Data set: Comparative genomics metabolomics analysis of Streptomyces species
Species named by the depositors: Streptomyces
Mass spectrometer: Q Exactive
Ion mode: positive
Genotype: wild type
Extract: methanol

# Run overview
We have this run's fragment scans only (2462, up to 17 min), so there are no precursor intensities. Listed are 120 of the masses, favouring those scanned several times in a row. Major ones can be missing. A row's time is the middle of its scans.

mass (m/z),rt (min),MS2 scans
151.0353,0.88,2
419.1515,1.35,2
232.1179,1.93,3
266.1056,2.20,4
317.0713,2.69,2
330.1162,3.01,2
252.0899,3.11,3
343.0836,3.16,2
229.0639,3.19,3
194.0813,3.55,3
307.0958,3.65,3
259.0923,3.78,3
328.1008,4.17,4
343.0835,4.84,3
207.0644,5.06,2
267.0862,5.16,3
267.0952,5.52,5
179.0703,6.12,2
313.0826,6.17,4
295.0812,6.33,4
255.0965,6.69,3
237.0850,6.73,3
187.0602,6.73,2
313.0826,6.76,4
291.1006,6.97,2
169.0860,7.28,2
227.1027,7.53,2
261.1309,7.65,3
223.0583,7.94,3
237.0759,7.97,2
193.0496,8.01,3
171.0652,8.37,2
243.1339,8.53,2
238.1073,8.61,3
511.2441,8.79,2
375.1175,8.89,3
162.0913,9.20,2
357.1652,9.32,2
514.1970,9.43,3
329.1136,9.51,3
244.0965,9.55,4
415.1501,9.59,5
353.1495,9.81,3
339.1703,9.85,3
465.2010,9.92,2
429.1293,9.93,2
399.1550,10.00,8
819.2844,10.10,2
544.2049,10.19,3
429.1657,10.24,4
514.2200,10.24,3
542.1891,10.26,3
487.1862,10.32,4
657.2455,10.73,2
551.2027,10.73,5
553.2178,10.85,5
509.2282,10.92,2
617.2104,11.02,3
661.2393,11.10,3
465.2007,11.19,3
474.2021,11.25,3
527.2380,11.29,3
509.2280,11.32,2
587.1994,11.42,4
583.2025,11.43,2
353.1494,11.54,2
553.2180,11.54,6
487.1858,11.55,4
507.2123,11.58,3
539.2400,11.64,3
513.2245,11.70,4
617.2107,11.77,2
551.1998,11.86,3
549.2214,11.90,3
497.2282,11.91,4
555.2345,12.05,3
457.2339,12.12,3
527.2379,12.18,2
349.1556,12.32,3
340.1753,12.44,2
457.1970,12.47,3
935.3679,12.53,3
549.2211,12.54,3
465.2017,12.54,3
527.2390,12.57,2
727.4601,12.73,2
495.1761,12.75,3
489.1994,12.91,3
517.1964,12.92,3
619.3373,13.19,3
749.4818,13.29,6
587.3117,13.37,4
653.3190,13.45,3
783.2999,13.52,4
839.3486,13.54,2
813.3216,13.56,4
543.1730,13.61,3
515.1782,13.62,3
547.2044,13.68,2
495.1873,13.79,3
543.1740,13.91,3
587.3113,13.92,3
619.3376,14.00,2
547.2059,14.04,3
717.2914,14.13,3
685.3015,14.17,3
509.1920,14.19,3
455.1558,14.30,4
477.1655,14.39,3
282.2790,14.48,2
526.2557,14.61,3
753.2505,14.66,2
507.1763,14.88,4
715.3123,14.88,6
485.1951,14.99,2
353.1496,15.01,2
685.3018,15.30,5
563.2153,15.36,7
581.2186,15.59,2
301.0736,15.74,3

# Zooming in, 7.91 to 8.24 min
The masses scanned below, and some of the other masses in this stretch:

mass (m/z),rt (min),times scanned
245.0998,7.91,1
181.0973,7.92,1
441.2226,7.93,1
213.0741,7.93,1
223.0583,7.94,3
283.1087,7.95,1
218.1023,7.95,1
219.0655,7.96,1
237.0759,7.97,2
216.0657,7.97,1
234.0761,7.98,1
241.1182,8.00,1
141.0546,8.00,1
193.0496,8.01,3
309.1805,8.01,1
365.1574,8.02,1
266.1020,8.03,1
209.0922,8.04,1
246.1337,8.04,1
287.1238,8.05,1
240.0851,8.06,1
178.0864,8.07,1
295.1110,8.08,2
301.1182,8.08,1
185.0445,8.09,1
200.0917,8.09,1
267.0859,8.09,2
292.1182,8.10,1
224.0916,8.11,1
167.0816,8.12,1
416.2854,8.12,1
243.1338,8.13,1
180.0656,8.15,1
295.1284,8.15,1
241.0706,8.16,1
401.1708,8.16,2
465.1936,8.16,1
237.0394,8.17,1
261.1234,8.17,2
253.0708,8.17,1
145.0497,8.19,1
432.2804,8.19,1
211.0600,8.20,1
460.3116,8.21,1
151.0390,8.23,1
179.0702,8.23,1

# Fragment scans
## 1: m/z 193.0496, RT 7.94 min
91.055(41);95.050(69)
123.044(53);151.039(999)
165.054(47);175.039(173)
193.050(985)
The ion is C10H9O4+.
Peak formulas, by exact mass:
- m/z 193.050 C10H9O4+ (precursor)
- m/z 175.039 C10H7O3+
- m/z 165.054 C9H9O3+
- m/z 151.039 C8H7O3+
- m/z 123.044 C7H7O2+
- m/z 95.050 C6H7O+
- m/z 91.055 C7H7+

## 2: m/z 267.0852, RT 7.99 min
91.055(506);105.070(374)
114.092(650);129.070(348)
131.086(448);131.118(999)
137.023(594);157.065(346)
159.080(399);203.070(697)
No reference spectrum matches. No confident formula. Mass differences fit CH2O2 + H2O to 203.070. Small ions: 159.080 C11H11O+, 157.065 C11H9O+, 137.023 C7H5O3+, 131.118 C6H15N2O+, 131.086 C10H11+, 129.070 C10H9+, 114.092 C6H12NO+, 105.070 C8H9+, 91.055 C7H7+. Commonly read as 91.055 (benzyl or tropylium), though other structures fit.

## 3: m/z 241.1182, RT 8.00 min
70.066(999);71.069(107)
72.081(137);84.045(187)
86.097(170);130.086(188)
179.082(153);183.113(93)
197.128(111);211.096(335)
Ion C11H17N2O4+, likely [M+H]+ of C11H16N2O4; structure open. Class: Carboxylic acids and derivatives.
Peak formulas, by exact mass:
- m/z 197.128 C10H17N2O2+
- m/z 183.113 C9H15N2O2+
- m/z 179.082 C9H11N2O2+
- m/z 130.086 C6H12NO2+
- m/z 86.097 C5H12N+
- m/z 84.045 C4H6NO+
- m/z 72.081 C4H10N+
- m/z 70.066 C4H8N+

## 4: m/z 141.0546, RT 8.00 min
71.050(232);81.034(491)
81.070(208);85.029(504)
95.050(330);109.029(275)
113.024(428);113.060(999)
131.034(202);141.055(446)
The ion is C7H9O3+.
Peak formulas, by exact mass:
- m/z 141.055 C7H9O3+ (precursor)
- m/z 113.060 C6H9O2+
- m/z 113.024 C5H5O3+
- m/z 109.029 C6H5O2+
- m/z 95.050 C6H7O+
- m/z 85.029 C4H5O2+
- m/z 81.034 C5H5O+
- m/z 71.050 C4H7O+

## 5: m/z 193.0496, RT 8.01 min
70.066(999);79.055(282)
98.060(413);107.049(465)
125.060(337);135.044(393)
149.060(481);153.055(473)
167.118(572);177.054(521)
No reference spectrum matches. No confident formula. Mass differences fit CO2 to 149.060, C3H2O3 to 107.049. Small ions: 153.055 C8H9O3+, 107.049 C7H7O+, 79.055 C6H7+.

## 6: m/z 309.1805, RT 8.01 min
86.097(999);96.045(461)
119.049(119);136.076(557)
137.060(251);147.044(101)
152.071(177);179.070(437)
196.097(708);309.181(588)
Ion C16H25N2O4+, likely [M+H]+ of C16H24N2O4; structure open. Class: Carboxylic acids and derivatives.
Peak formulas, by exact mass:
- m/z 309.181 C16H25N2O4+ (precursor)
- m/z 196.097 C10H14NO3+
- m/z 179.070 C10H11O3+
- m/z 152.071 C8H10NO2+
- m/z 147.044 C9H7O2+
- m/z 137.060 C8H9O2+
- m/z 136.076 C8H10NO+
- m/z 119.049 C8H7O+
- m/z 96.045 C5H6NO+
- m/z 86.097 C5H12N+

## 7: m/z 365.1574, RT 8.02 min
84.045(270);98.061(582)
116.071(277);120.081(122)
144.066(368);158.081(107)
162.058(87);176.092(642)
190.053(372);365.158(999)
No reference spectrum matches. No confident formula. Small ions: 158.081 C7H12NO3+, 144.066 C6H10NO3+, 120.081 C8H10N+, 116.071 C5H10NO2+, 98.061 C5H8NO+, 84.045 C4H6NO+. Commonly read as 120.081 (phenylalanine immonium), 84.045 (glutamate or glutamine fragment), though other structures fit.

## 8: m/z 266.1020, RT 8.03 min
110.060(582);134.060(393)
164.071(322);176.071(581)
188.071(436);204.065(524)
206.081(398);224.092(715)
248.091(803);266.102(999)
The ion is C13H16NO5+.
Peak formulas, by exact mass:
- m/z 266.102 C13H16NO5+ (precursor)
- m/z 248.091 C13H14NO4+
- m/z 224.092 C11H14NO4+
- m/z 206.081 C11H12NO3+
- m/z 204.065 C11H10NO3+
- m/z 188.071 C11H10NO2+
- m/z 176.071 C10H10NO2+
- m/z 164.071 C9H10NO2+
- m/z 134.060 C8H8NO+
- m/z 110.060 C6H8NO+

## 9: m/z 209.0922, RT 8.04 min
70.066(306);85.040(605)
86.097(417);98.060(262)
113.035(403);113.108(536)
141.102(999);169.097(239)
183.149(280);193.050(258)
Tentative composition C10H13N2O3+.
Peak formulas, by exact mass:
- m/z 113.035 C4H5N2O2+
- m/z 98.060 C5H8NO+
- m/z 85.040 C3H5N2O+
- m/z 70.066 C4H8N+

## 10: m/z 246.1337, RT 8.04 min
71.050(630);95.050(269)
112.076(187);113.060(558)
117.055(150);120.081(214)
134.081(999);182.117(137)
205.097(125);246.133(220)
Ion C11H20NO5+, likely [M+H]+ of C11H19NO5; structure open.
Peak formulas, by exact mass:
- m/z 246.133 C11H20NO5+ (precursor)
- m/z 182.117 C10H16NO2+
- m/z 134.081 C5H12NO3+
- m/z 120.081 C8H10N+
- m/z 117.055 C5H9O3+
- m/z 113.060 C6H9O2+
- m/z 112.076 C6H10NO+
- m/z 95.050 C6H7O+
- m/z 71.050 C4H7O+
Possible structures for C11H19NO5 [M+H]+ (probability):
- CC(=CC(=O)NCCCC(O)C(=O)O)CCO (in silico), p=0.16
- something else, p=0.84

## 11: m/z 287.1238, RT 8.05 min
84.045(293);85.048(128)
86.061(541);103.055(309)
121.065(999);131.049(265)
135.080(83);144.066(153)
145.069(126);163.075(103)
Tentative composition C12H19N2O6+. A better scan would help confirm this.
Peak formulas, by exact mass:
- m/z 163.075 C10H11O2+
- m/z 144.066 C6H10NO3+
- m/z 135.080 C9H11O+
- m/z 131.049 C9H7O+
- m/z 121.065 C8H9O+
- m/z 103.055 C8H7+
- m/z 86.061 C4H8NO+
- m/z 84.045 C4H6NO+

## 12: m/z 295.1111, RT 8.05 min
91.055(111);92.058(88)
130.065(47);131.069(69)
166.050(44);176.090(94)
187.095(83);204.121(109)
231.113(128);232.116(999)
Tentative composition C14H19N2O3S+.

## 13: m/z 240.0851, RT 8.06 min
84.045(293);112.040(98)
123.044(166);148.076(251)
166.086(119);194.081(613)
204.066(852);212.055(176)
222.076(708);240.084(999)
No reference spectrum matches. No confident formula. Mass differences fit H2O to 222.076, C2H4 to 212.055, 2 H2O to 204.066, CH2O2 to 194.081. Small ions: 148.076 C9H10NO+, 123.044 C7H7O2+, 112.040 C5H6NO2+, 84.045 C4H6NO+. Commonly read as 84.045 (glutamate or glutamine fragment), though other structures fit.

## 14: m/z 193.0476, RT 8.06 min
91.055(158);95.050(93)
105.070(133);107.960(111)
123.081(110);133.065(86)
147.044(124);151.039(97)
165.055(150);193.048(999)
Tentative composition C8H10NaO4+. This ion alone may not settle the call.

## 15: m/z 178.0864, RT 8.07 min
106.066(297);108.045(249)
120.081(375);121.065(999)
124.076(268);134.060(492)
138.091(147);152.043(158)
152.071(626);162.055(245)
The ion is C10H12NO2+.
Peak formulas, by exact mass:
- m/z 162.055 C9H8NO2+
- m/z 152.071 C8H10NO2+
- m/z 134.060 C8H8NO+
- m/z 124.076 C7H10NO+
- m/z 121.065 C8H9O+
- m/z 120.081 C8H10N+
- m/z 108.045 C6H6NO+
- m/z 106.066 C7H8N+

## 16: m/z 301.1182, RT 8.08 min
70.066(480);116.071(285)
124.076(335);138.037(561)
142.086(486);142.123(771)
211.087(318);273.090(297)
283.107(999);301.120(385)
Tentative composition C16H17N2O4+.
Peak formulas, by exact mass:
- m/z 301.120 C16H17N2O4+ (precursor)
- m/z 283.107 C16H15N2O3+
- m/z 211.087 C13H11N2O+
- m/z 142.086 C7H12NO2+
- m/z 124.076 C7H10NO+
- m/z 116.071 C5H10NO2+
- m/z 70.066 C4H8N+
Possible structures for C16H16N2O4 [M+H]+ (probability):
- 3,4,5-trihydroxy-1-(9H-pyrido[3,4-b]indol-1-yl)pentan-1-one, O=C(CC(O)C(O)CO)c1nccc2c1[nH]c1ccccc12, p=0.17
- something else, p=0.83

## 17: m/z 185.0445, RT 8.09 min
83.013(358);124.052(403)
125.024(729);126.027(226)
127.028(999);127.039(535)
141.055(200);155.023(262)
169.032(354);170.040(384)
Ion C8H9O5+, likely [M+H]+ of C8H8O5; structure open.
Peak formulas, by exact mass:
- m/z 141.055 C7H9O3+
- m/z 127.039 C6H7O3+
- m/z 125.024 C6H5O3+
- m/z 124.052 C7H8O2+•
- m/z 83.013 C4H3O2+

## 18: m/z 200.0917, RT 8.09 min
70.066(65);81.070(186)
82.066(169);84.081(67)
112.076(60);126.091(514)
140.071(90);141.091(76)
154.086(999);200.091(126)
The ion is C9H14NO4+. Class: Carboxylic acids and derivatives.
Peak formulas, by exact mass:
- m/z 200.091 C9H14NO4+ (precursor)
- m/z 154.086 C8H12NO2+
- m/z 141.091 C8H13O2+
- m/z 140.071 C7H10NO2+
- m/z 126.091 C7H12NO+
- m/z 112.076 C6H10NO+
- m/z 84.081 C5H10N+
- m/z 82.066 C5H8N+
- m/z 81.070 C6H9+
- m/z 70.066 C4H8N+

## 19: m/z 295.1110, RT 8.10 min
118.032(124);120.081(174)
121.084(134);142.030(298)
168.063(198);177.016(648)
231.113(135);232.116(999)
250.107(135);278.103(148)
Tentative composition C14H19N2O3S+. The call may need more than this one scan.

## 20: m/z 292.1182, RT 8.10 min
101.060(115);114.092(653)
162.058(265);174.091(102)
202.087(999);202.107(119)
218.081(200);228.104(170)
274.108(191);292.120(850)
The ion is C15H18NO5+.
Peak formulas, by exact mass:
- m/z 292.120 C15H18NO5+ (precursor)
- m/z 274.108 C15H16NO4+
- m/z 218.081 C12H12NO3+
- m/z 202.087 C12H12NO2+
- m/z 174.091 C11H12NO+
- m/z 114.092 C6H12NO+
- m/z 101.060 C5H9O2+

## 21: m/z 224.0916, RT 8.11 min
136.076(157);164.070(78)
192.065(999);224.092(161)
The ion is C11H14NO4+.
Peak formulas, by exact mass:
- m/z 224.092 C11H14NO4+ (precursor)
- m/z 192.065 C10H10NO3+
- m/z 164.070 C9H10NO2+
- m/z 136.076 C8H10NO+

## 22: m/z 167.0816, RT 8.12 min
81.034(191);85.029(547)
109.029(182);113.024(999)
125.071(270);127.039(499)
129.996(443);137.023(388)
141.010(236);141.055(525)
The ion is C8H11N2O2+. A better scan would help confirm this. Much of the strong signal is not assigned to this ion.

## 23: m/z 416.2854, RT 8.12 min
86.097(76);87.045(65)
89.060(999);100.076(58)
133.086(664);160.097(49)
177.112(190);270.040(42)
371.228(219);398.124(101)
Ion C18H42NO9+, likely [M+NH4]+ of C18H38O9; structure open. Class: Organooxygen compounds.
Peak formulas, by exact mass:
- m/z 371.228 C16H35O9+
- m/z 177.112 C8H17O4+
- m/z 160.097 C7H14NO3+
- m/z 133.086 C6H13O3+
- m/z 89.060 C4H9O2+
- m/z 87.045 C4H7O2+
Possible structures for C18H38O9 [M+NH4]+ (probability):
- 3,6,9,12,15,18,21,24-octaoxahexacosan-1-ol, CCOCCOCCOCCOCCOCCOCCOCCOCCO, p=0.41
- something else, p=0.59

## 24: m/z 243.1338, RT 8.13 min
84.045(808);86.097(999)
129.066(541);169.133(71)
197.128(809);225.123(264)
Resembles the [M+H]+ spectrum of Pyroglutamylvaline (CC(C)C(NC(=O)C1CCC(=O)N1)C(=O)O, m/z 229.1183); the precursor differs by +CH2. Likely C11H18N2O4, observed as [M+H]+. The link is tentative.
Peak formulas, by exact mass:
- m/z 225.123 C11H17N2O3+
- m/z 197.128 C10H17N2O2+
- m/z 169.133 C9H17N2O+
- m/z 129.066 C5H9N2O2+
- m/z 86.097 C5H12N+
- m/z 84.045 C4H6NO+

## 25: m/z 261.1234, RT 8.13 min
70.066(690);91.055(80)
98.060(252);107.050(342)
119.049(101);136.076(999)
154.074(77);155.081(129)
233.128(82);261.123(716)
cyclo(tyrosyl-prolyl), C14H16N2O3, [M+H]+, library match (level 2). SMILES C1(Cc2ccc(O)cc2)N=C(O)C2CCCN2C1=O.
Peak formulas, by exact mass:
- m/z 261.123 C14H17N2O3+ (precursor)
- m/z 233.128 C13H17N2O2+
- m/z 155.081 C7H11N2O2+
- m/z 136.076 C8H10NO+ tyrosine immonium
- m/z 119.049 C8H7O+
- m/z 107.050 C7H7O+ hydroxybenzyl
- m/z 98.060 C5H8NO+
- m/z 70.066 C4H8N+ pyrrolinium (proline/pyrrolidine immonium)

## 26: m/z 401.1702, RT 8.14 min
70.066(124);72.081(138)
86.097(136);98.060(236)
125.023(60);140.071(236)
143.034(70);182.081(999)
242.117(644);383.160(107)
Ion C21H25N2O6+, likely [M+H]+ of C21H24N2O6; structure open.
Peak formulas, by exact mass:
- m/z 383.160 C21H23N2O5+
- m/z 242.117 C15H16NO2+
- m/z 182.081 C9H12NO3+
- m/z 143.034 C6H7O4+
- m/z 140.071 C7H10NO2+
- m/z 125.023 C6H5O3+
- m/z 98.060 C5H8NO+
- m/z 86.097 C5H12N+
- m/z 72.081 C4H10N+
- m/z 70.066 C4H8N+

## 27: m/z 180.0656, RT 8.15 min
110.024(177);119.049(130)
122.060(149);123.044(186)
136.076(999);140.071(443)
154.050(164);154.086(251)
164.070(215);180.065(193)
The ion is C9H10NO3+.
Peak formulas, by exact mass:
- m/z 180.065 C9H10NO3+ (precursor)
- m/z 154.050 C7H8NO3+
- m/z 136.076 C8H10NO+
- m/z 123.044 C7H7O2+
- m/z 122.060 C7H8NO+
- m/z 119.049 C8H7O+
- m/z 110.024 C5H4NO2+

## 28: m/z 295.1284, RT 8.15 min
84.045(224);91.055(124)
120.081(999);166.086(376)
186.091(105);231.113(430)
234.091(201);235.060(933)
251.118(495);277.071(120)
Tentatively Glutamylphenylalanine, NC(CCC(=O)NC(Cc1ccccc1)C(=O)O)C(=O)O or a related isomer (C14H18N2O5, [M+H]+). Class: Carboxylic acids and derivatives.
Peak formulas, by exact mass:
- m/z 235.060 C12H11O5+
- m/z 231.113 C13H15N2O2+
- m/z 186.091 C12H12NO+
- m/z 166.086 C9H12NO2+
- m/z 120.081 C8H10N+
- m/z 91.055 C7H7+
- m/z 84.045 C4H6NO+
Possible structures for C14H18N2O5 [M+H]+ (probability):
- Glutamylphenylalanine, NC(CCC(=O)NC(Cc1ccccc1)C(=O)O)C(=O)O, p=0.34
- something else, p=0.66

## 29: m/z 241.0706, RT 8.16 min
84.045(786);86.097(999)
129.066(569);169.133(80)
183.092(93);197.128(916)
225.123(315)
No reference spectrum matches. No confident formula. Small ions: 129.066 C5H9N2O2+, 84.045 C4H6NO+. Commonly read as 84.045 (glutamate or glutamine fragment), though other structures fit.

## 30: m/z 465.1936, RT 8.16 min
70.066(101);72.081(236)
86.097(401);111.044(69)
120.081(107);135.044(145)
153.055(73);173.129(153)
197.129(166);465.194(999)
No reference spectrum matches. No confident formula. Small ions: 173.129 C8H17N2O2+, 153.055 C8H9O3+, 120.081 C8H10N+, 111.044 C6H7O2+, 86.097 C5H12N+. Commonly read as 120.081 (phenylalanine immonium), 86.097 (leucine or isoleucine immonium), though other structures fit.

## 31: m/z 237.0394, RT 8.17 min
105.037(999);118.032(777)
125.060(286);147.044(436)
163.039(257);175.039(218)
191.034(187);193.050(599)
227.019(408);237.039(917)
The ion is C11H9O6+.

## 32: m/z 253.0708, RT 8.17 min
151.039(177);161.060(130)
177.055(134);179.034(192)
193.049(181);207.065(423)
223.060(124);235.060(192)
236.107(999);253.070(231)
The ion is C12H13O6+.
Peak formulas, by exact mass:
- m/z 253.070 C12H13O6+ (precursor)
- m/z 235.060 C12H11O5+
- m/z 223.060 C11H11O5+
- m/z 207.065 C11H11O4+
- m/z 193.049 C10H9O4+
- m/z 179.034 C9H7O4+
- m/z 177.055 C10H9O3+
- m/z 161.060 C10H9O2+
- m/z 151.039 C8H7O3+

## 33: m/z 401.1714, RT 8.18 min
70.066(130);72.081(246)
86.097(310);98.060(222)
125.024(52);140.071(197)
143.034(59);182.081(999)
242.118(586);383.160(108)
Ion C21H25N2O6+, likely [M+H]+ of C21H24N2O6; structure open.
Peak formulas, by exact mass:
- m/z 383.160 C21H23N2O5+
- m/z 242.118 C15H16NO2+
- m/z 182.081 C9H12NO3+
- m/z 143.034 C6H7O4+
- m/z 140.071 C7H10NO2+
- m/z 125.024 C6H5O3+
- m/z 98.060 C5H8NO+
- m/z 86.097 C5H12N+
- m/z 72.081 C4H10N+
- m/z 70.066 C4H8N+

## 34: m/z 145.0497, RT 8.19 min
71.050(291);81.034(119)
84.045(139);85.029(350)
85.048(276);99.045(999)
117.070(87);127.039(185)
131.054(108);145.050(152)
The ion is C6H9O4+.
Peak formulas, by exact mass:
- m/z 145.050 C6H9O4+ (precursor)
- m/z 127.039 C6H7O3+
- m/z 99.045 C5H7O2+
- m/z 85.029 C4H5O2+
- m/z 81.034 C5H5O+
- m/z 71.050 C4H7O+

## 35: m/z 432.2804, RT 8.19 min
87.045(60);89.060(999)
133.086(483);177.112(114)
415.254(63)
[M+NH4]+ of C18H38O10, probably Nonaethylene glycol, OCCOCCOCCOCCOCCOCCOCCOCCOCCO. Class: Organooxygen compounds.
Peak formulas, by exact mass:
- m/z 415.254 C18H39O10+
- m/z 177.112 C8H17O4+
- m/z 133.086 C6H13O3+
- m/z 89.060 C4H9O2+
- m/z 87.045 C4H7O2+
Possible structures for C18H38O10 [M+NH4]+ (probability):
- Nonaethylene glycol, OCCOCCOCCOCCOCCOCCOCCOCCOCCO, p=0.88
- something else, p=0.12

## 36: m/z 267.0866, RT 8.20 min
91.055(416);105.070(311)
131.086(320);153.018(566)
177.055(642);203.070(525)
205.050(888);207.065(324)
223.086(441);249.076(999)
The ion is C13H15O6+.
Peak formulas, by exact mass:
- m/z 249.076 C13H13O5+
- m/z 207.065 C11H11O4+
- m/z 205.050 C11H9O4+
- m/z 203.070 C12H11O3+
- m/z 177.055 C10H9O3+
- m/z 153.018 C7H5O4+
- m/z 131.086 C10H11+
- m/z 105.070 C8H9+
- m/z 91.055 C7H7+

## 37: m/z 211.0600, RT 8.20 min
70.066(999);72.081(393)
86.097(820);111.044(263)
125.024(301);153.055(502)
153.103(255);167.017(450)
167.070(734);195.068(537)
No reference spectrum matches. No confident formula. Mass differences fit CO2 to 167.070. Small ions: 153.055 C8H9O3+, 125.024 C6H5O3+, 111.044 C6H7O2+.

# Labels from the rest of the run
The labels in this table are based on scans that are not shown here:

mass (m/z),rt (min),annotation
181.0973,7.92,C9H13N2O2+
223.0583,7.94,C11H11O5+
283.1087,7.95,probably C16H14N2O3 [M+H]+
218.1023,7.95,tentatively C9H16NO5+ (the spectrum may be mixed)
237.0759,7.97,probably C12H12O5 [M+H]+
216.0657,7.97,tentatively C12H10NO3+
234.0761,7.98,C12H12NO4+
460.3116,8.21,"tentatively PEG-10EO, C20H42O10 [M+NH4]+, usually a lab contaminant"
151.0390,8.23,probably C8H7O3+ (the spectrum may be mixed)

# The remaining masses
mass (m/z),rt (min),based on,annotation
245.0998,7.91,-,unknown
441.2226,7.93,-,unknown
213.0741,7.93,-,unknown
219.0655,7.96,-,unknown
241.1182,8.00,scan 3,probably C11H16N2O4 [M+H]+
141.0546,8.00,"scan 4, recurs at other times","C7H9O3+ (perhaps background, or a peak's tail)"
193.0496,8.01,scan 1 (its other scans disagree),C10H9O4+
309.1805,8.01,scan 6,probably C16H24N2O4 [M+H]+
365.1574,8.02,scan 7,unknown
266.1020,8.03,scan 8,C13H16NO5+
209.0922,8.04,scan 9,tentatively C10H13N2O3+
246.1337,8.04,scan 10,probably C11H19NO5 [M+H]+
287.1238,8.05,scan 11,tentatively C12H19N2O6+
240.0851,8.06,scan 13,unknown
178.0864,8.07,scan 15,C10H12NO2+
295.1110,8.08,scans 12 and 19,tentatively C14H19N2O3S+
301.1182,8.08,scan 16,tentatively C16H17N2O4+
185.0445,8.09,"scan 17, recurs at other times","probably C8H8O5 [M+H]+ (perhaps background, or a peak's tail)"
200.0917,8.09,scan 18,C9H14NO4+
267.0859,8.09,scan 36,C13H15O6+
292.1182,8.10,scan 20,C15H18NO5+
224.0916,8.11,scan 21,C11H14NO4+
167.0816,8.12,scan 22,probably C8H11N2O2+ (the spectrum may be mixed)
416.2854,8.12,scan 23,probably C18H38O9 [M+NH4]+
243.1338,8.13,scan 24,probably C11H18N2O4 [M+H]+
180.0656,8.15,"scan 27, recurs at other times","C9H10NO3+ (perhaps background, or a peak's tail)"
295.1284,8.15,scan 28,"tentatively Glutamylphenylalanine or an isomer, C14H18N2O5 [M+H]+"
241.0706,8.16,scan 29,unknown
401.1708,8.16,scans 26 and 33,probably C21H24N2O6 [M+H]+
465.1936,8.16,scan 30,unknown
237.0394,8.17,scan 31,probably C11H9O6+
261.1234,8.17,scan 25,"putatively cyclo(tyrosyl-prolyl), C14H16N2O3 [M+H]+"
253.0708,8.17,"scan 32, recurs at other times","C12H13O6+ (perhaps background, or a peak's tail)"
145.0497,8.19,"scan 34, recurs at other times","C6H9O4+ (perhaps background, or a peak's tail)"
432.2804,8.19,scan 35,"likely Nonaethylene glycol, C18H38O10 [M+NH4]+, usually a lab contaminant"
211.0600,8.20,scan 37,unknown
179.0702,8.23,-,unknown